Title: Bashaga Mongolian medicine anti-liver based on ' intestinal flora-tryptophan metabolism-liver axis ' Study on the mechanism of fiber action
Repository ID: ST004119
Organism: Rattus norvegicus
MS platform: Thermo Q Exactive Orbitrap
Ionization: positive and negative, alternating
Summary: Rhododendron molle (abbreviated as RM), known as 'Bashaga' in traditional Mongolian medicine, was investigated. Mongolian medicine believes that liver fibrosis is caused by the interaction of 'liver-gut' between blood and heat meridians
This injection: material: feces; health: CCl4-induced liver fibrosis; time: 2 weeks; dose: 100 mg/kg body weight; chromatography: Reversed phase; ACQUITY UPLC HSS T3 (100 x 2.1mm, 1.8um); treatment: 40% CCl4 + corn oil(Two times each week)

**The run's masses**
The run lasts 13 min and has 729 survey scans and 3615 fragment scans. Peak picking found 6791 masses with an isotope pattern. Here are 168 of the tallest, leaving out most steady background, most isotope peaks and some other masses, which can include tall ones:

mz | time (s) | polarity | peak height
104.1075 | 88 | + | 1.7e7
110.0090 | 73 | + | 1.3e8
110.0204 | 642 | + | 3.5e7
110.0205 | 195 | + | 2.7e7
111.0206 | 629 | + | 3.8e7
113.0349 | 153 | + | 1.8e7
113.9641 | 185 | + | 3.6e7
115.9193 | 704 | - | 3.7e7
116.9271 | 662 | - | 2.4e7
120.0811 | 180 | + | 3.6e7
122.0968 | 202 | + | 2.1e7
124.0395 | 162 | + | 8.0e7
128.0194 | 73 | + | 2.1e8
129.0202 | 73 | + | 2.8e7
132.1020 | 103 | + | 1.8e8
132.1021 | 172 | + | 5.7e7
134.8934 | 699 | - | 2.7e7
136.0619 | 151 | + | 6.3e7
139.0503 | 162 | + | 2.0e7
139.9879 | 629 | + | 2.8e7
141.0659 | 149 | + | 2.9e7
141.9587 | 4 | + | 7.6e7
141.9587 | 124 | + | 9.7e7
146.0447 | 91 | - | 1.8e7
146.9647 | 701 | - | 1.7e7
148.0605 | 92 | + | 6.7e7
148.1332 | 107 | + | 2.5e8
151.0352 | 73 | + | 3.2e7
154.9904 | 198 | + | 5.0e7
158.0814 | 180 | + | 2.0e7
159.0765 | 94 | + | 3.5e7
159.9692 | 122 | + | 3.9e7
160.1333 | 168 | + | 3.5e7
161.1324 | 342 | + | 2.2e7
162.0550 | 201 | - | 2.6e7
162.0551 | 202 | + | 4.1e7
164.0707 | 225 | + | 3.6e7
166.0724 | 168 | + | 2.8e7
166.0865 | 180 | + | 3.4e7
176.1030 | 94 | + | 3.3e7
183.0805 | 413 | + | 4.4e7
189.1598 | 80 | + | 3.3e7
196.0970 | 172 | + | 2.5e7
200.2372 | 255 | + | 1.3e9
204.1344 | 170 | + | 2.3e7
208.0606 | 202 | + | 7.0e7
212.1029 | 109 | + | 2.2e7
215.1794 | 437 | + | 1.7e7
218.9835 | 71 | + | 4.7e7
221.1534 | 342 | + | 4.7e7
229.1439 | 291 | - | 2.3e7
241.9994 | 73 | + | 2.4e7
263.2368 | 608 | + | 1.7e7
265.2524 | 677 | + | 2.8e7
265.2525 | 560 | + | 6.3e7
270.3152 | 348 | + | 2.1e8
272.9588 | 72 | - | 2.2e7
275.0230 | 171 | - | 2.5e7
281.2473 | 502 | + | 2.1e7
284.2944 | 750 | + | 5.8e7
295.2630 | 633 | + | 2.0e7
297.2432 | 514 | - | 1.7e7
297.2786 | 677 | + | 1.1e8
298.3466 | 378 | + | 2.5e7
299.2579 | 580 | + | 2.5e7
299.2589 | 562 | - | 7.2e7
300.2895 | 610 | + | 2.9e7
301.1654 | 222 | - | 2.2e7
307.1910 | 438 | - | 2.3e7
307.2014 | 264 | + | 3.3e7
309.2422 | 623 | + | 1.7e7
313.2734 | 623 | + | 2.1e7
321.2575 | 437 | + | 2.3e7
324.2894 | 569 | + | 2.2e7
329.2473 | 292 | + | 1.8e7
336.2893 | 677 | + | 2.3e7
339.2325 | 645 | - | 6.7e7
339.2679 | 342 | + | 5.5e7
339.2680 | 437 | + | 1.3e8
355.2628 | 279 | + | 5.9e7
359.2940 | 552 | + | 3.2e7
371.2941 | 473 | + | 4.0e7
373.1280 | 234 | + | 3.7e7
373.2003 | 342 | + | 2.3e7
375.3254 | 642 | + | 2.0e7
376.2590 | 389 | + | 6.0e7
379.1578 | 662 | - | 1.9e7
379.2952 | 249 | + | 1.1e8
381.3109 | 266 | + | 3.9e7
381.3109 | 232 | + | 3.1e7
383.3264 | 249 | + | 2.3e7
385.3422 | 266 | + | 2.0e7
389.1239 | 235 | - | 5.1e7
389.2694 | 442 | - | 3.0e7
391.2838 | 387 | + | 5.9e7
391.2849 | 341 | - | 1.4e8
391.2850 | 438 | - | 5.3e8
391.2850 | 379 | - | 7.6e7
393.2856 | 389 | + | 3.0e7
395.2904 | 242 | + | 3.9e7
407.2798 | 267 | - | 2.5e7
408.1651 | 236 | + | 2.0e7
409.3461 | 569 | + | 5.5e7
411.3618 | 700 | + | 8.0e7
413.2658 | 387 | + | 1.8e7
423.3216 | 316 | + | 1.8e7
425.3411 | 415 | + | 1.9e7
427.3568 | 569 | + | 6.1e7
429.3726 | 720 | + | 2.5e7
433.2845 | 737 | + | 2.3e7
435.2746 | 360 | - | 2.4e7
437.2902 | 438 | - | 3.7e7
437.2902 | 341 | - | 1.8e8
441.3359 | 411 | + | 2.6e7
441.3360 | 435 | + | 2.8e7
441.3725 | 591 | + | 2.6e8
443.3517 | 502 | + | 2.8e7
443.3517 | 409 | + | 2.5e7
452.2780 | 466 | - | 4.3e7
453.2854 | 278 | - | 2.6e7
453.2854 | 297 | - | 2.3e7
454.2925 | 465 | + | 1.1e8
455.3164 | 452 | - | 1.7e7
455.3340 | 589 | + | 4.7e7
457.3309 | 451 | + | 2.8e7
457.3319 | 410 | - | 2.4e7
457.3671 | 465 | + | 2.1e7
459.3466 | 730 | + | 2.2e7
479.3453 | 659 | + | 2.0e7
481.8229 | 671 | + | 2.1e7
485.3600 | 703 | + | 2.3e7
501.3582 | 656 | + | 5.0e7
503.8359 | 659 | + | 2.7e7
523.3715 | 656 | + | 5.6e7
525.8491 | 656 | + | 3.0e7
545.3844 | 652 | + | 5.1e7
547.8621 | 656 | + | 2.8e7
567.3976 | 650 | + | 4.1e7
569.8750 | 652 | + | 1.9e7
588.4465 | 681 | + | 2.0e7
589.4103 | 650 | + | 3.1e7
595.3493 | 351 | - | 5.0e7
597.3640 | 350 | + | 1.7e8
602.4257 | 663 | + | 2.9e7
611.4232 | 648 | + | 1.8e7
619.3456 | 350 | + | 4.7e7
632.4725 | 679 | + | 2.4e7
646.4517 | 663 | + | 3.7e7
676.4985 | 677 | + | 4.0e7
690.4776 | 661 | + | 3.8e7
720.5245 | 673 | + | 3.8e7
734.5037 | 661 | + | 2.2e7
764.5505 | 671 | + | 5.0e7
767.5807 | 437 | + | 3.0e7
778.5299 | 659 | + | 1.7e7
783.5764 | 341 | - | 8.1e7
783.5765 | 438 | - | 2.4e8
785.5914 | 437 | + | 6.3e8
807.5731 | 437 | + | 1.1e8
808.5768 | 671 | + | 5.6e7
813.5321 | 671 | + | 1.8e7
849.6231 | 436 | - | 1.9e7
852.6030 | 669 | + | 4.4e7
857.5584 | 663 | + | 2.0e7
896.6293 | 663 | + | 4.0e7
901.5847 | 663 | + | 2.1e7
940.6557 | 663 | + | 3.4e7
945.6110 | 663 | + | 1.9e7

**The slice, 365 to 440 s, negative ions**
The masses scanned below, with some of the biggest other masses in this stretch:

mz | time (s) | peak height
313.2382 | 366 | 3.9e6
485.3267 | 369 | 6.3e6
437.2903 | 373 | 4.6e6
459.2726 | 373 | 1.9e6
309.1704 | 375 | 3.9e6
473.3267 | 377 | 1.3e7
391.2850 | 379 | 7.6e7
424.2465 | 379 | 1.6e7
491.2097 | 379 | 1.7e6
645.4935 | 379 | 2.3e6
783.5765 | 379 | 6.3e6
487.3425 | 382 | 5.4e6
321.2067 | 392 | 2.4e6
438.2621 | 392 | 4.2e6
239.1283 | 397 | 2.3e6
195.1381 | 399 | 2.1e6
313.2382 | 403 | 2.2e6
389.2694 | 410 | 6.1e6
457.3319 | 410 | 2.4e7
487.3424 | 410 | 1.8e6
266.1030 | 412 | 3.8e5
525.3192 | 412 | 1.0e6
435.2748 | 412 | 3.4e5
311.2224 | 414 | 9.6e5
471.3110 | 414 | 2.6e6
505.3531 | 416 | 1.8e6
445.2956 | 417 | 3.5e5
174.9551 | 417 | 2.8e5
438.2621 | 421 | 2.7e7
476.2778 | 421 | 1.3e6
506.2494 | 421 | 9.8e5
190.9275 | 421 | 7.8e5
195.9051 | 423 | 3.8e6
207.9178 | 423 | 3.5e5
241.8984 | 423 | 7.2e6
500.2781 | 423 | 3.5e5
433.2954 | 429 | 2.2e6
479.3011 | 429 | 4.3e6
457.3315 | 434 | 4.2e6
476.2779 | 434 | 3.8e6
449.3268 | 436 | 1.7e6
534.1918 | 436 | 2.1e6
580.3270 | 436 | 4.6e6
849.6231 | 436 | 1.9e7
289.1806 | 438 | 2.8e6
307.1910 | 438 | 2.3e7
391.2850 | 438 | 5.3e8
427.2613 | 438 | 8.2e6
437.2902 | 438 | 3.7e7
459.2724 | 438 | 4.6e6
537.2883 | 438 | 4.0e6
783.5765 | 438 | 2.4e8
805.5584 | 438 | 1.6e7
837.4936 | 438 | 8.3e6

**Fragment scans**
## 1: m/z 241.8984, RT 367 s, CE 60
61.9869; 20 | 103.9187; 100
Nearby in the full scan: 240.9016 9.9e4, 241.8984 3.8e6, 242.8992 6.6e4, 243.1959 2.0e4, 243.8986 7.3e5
Reads as inorganic or metal-containing ion. This scan alone may not settle the call. Confidence 0.78.

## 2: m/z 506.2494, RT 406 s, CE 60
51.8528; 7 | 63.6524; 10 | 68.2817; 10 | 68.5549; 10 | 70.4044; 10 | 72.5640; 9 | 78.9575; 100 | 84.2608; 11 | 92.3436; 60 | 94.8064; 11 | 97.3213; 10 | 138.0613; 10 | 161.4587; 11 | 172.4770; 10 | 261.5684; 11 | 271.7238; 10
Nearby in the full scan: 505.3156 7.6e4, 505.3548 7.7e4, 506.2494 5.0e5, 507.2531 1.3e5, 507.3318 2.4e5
Ion formula probably C21H42NNaO9P-. This ion alone may not settle the call. Much of the strong signal is not assigned to this ion.

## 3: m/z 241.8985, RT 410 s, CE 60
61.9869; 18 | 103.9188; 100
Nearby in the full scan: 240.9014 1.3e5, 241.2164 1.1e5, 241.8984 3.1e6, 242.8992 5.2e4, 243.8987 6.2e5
Reads as inorganic or metal-containing ion. This scan alone may not settle the call. Confidence 0.76.

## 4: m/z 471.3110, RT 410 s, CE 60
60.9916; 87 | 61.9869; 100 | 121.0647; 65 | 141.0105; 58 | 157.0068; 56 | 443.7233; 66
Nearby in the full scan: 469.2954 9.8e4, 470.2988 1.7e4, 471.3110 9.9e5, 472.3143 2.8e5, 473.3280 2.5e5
Ion formula probably C29H43O5-. This scan alone may not settle the call. Much of the strong signal is not assigned to this ion.

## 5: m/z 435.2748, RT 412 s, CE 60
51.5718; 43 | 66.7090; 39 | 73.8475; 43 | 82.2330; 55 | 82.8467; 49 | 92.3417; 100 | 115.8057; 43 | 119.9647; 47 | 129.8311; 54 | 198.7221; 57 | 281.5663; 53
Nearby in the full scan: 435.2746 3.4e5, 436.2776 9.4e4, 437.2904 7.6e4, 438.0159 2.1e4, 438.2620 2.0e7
The ion is C25H39O6-. This scan alone may not settle the call. Much of the strong signal is not assigned to this ion.

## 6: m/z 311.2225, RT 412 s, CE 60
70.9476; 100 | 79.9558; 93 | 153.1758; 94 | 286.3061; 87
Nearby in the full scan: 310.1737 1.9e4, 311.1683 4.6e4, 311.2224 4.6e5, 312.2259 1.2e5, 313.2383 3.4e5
Ion formula probably C18H31O4-. Much of the strong signal is not assigned to this ion.

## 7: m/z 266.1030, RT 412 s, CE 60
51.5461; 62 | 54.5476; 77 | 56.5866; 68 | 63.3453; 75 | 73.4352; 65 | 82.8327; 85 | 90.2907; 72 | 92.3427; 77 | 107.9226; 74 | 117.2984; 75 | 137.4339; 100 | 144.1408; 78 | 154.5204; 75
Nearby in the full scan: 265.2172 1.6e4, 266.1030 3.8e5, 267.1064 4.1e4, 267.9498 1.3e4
Ion formula probably C13H16NO5-. This scan alone may not settle the call. Much of the strong signal is not assigned to this ion.

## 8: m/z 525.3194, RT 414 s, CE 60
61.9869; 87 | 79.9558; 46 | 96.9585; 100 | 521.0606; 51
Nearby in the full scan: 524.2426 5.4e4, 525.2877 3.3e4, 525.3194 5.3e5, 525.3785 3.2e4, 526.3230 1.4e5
Ion formula probably C30H46NaO6-. This ion alone may not settle the call. Much of the strong signal is not assigned to this ion.

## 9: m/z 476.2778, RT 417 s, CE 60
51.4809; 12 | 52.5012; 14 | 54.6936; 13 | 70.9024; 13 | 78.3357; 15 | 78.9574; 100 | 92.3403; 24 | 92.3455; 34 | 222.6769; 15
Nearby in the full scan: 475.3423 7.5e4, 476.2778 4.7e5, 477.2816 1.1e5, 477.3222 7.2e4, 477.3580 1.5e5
Ion formula probably C23H43NO7P-. This scan alone may not settle the call. Much of the strong signal is not assigned to this ion.

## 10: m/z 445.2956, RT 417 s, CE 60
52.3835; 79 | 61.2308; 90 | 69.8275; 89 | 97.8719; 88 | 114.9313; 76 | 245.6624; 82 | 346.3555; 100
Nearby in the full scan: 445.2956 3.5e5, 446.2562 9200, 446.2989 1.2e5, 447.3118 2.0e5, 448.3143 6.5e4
Ion formula probably C27H41O5-. Much of the strong signal is not assigned to this ion.

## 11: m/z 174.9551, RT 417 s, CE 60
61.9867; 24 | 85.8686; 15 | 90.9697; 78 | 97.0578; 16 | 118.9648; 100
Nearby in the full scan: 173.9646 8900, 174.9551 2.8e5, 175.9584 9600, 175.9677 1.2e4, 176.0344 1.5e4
Reads as inorganic or metal-containing ion. Confidence 0.80.

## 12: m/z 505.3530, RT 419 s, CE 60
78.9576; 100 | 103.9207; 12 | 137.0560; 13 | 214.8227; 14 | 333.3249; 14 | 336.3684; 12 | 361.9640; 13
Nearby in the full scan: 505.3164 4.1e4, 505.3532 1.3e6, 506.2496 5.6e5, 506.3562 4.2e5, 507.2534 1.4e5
The ion is C30H49O6-. This scan alone may not settle the call. Much of the strong signal is not assigned to this ion.

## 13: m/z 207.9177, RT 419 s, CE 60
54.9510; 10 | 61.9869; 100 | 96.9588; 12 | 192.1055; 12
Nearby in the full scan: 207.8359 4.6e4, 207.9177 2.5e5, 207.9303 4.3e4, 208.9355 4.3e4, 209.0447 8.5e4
Reads as inorganic or metal-containing ion. Confidence 0.80.

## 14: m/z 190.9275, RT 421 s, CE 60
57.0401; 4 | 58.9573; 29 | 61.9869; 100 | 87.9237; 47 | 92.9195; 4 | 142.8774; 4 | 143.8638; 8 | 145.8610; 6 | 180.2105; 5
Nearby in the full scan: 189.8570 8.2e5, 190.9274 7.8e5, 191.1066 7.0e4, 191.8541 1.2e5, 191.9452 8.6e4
Reads as inorganic or metal-containing ion. Confidence 0.80.

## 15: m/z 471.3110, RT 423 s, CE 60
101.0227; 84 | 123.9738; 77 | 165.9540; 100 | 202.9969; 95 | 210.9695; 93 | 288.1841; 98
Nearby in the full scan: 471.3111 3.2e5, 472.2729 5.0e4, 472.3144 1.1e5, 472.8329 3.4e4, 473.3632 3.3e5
Ion formula probably C29H43O5-. This scan alone may not settle the call. Much of the strong signal is not assigned to this ion.

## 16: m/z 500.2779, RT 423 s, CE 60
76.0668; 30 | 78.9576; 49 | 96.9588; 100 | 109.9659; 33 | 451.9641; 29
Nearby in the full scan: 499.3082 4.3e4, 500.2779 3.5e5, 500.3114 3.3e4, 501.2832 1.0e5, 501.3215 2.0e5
Ion formula probably C25H43NO7P-. This scan alone may not settle the call. Much of the strong signal is not assigned to this ion.

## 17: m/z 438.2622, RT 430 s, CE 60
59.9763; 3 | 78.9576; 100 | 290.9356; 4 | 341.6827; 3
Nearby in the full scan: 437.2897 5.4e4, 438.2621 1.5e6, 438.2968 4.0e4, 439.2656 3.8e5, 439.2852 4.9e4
The ion is C20H41NO7P-. Much of the strong signal is not assigned to this ion.

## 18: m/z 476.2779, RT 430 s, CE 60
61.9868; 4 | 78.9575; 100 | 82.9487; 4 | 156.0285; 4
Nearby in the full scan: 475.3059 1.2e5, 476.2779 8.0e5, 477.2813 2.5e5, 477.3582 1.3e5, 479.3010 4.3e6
Ion formula probably C23H43NO7P-. Much of the strong signal is not assigned to this ion.

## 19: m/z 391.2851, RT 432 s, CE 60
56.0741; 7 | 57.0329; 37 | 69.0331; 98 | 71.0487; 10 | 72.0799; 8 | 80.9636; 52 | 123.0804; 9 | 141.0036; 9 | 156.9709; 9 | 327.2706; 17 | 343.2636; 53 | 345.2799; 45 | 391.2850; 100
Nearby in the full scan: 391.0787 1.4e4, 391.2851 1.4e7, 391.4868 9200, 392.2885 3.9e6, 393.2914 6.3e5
The ion is C24H39O4-.

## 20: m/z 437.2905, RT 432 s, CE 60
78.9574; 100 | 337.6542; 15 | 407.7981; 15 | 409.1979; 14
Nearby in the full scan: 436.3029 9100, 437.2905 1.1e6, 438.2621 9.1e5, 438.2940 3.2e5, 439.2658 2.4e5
Appears at about the same time as scan 19, and the two masses fit one molecule, C24H40O4, as [M-H]- there and [M+HCOO]- here. The ion is then C25H41O6-.

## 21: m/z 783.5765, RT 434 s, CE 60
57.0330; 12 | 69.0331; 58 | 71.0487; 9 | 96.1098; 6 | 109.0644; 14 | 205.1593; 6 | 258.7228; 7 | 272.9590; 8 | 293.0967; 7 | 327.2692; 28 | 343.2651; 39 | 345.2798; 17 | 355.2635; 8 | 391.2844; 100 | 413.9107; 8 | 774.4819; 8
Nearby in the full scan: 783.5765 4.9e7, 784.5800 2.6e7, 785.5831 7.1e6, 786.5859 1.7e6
Elutes with scan 19, and together they fit one molecule, C24H40O4, as [M-H]- there and [2M-H]- here. So this ion is probably C48H79O8-.

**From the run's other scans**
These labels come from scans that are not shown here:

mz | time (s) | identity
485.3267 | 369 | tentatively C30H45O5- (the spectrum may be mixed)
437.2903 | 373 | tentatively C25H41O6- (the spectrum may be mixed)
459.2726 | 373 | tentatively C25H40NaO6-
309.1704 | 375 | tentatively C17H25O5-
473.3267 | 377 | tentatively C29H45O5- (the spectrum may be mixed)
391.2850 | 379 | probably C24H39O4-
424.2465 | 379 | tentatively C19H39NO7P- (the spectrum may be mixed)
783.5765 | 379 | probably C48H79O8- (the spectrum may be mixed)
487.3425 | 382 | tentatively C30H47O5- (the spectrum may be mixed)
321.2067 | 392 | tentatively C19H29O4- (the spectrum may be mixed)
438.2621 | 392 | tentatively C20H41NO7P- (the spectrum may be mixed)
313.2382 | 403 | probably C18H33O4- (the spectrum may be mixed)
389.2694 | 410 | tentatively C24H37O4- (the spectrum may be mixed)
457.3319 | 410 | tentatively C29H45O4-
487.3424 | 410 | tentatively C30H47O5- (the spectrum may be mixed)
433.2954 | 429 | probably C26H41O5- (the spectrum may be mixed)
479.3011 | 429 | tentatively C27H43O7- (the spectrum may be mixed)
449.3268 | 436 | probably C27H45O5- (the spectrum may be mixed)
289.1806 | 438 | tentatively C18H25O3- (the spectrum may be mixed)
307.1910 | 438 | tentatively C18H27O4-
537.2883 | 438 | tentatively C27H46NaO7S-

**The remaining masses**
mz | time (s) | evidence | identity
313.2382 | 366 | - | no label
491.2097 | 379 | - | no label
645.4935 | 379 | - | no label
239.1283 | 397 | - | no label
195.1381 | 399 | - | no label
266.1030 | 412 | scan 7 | tentatively C13H16NO5- (the spectrum may be mixed)
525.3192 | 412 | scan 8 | tentatively C30H46NaO6- (the spectrum may be mixed)
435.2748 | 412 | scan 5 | probably C25H39O6- (the spectrum may be mixed)
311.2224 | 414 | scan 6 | tentatively C18H31O4- (the spectrum may be mixed)
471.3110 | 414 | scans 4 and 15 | tentatively C29H43O5- (the spectrum may be mixed)
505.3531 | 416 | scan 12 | probably C30H49O6- (the spectrum may be mixed)
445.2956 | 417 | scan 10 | tentatively C27H41O5- (the spectrum may be mixed)
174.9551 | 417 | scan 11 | probably an inorganic or metal-containing ion
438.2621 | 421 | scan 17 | probably C20H41NO7P- (the spectrum may be mixed)
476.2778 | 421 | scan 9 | tentatively C23H43NO7P- (the spectrum may be mixed)
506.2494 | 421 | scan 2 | tentatively C21H42NNaO9P- (the spectrum may be mixed)
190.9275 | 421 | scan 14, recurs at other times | probably an inorganic or metal-containing ion (perhaps background, or a peak's tail)
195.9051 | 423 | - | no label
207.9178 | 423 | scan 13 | probably an inorganic or metal-containing ion
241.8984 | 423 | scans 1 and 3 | probably an inorganic or metal-containing ion
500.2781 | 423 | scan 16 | tentatively C25H43NO7P- (the spectrum may be mixed)
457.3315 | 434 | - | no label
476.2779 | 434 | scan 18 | tentatively C23H43NO7P- (the spectrum may be mixed)
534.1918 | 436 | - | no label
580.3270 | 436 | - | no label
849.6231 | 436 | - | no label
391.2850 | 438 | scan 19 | probably C24H39O4-, which with 437.2902, 427.2613, 459.2724, 783.5765 and 805.5584 fits [M-H]- of C24H40O4
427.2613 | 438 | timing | probably [M+Cl]- of the molecule that gives 391.2850 (C24H40O4)
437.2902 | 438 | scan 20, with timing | probably [M+HCOO]- of the molecule that gives 391.2850 (C24H40O4)
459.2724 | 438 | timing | probably [M-H+HCOONa]- of the molecule that gives 391.2850 (C24H40O4)
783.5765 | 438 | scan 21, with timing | probably [2M-H]- of the molecule that gives 391.2850 (C24H40O4)
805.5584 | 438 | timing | probably [2M+Na-2H]- of the molecule that gives 391.2850 (C24H40O4)
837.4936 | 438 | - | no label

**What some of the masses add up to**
- At 438 s, 6 masses probably come from one molecule, C24H40O4: 391.2850 [M-H]-, 437.2902 [M+HCOO]-, 427.2613 [M+Cl]-, 459.2724 [M-H+HCOONa]-, 783.5765 [2M-H]- and 805.5584 [2M+Na-2H]-.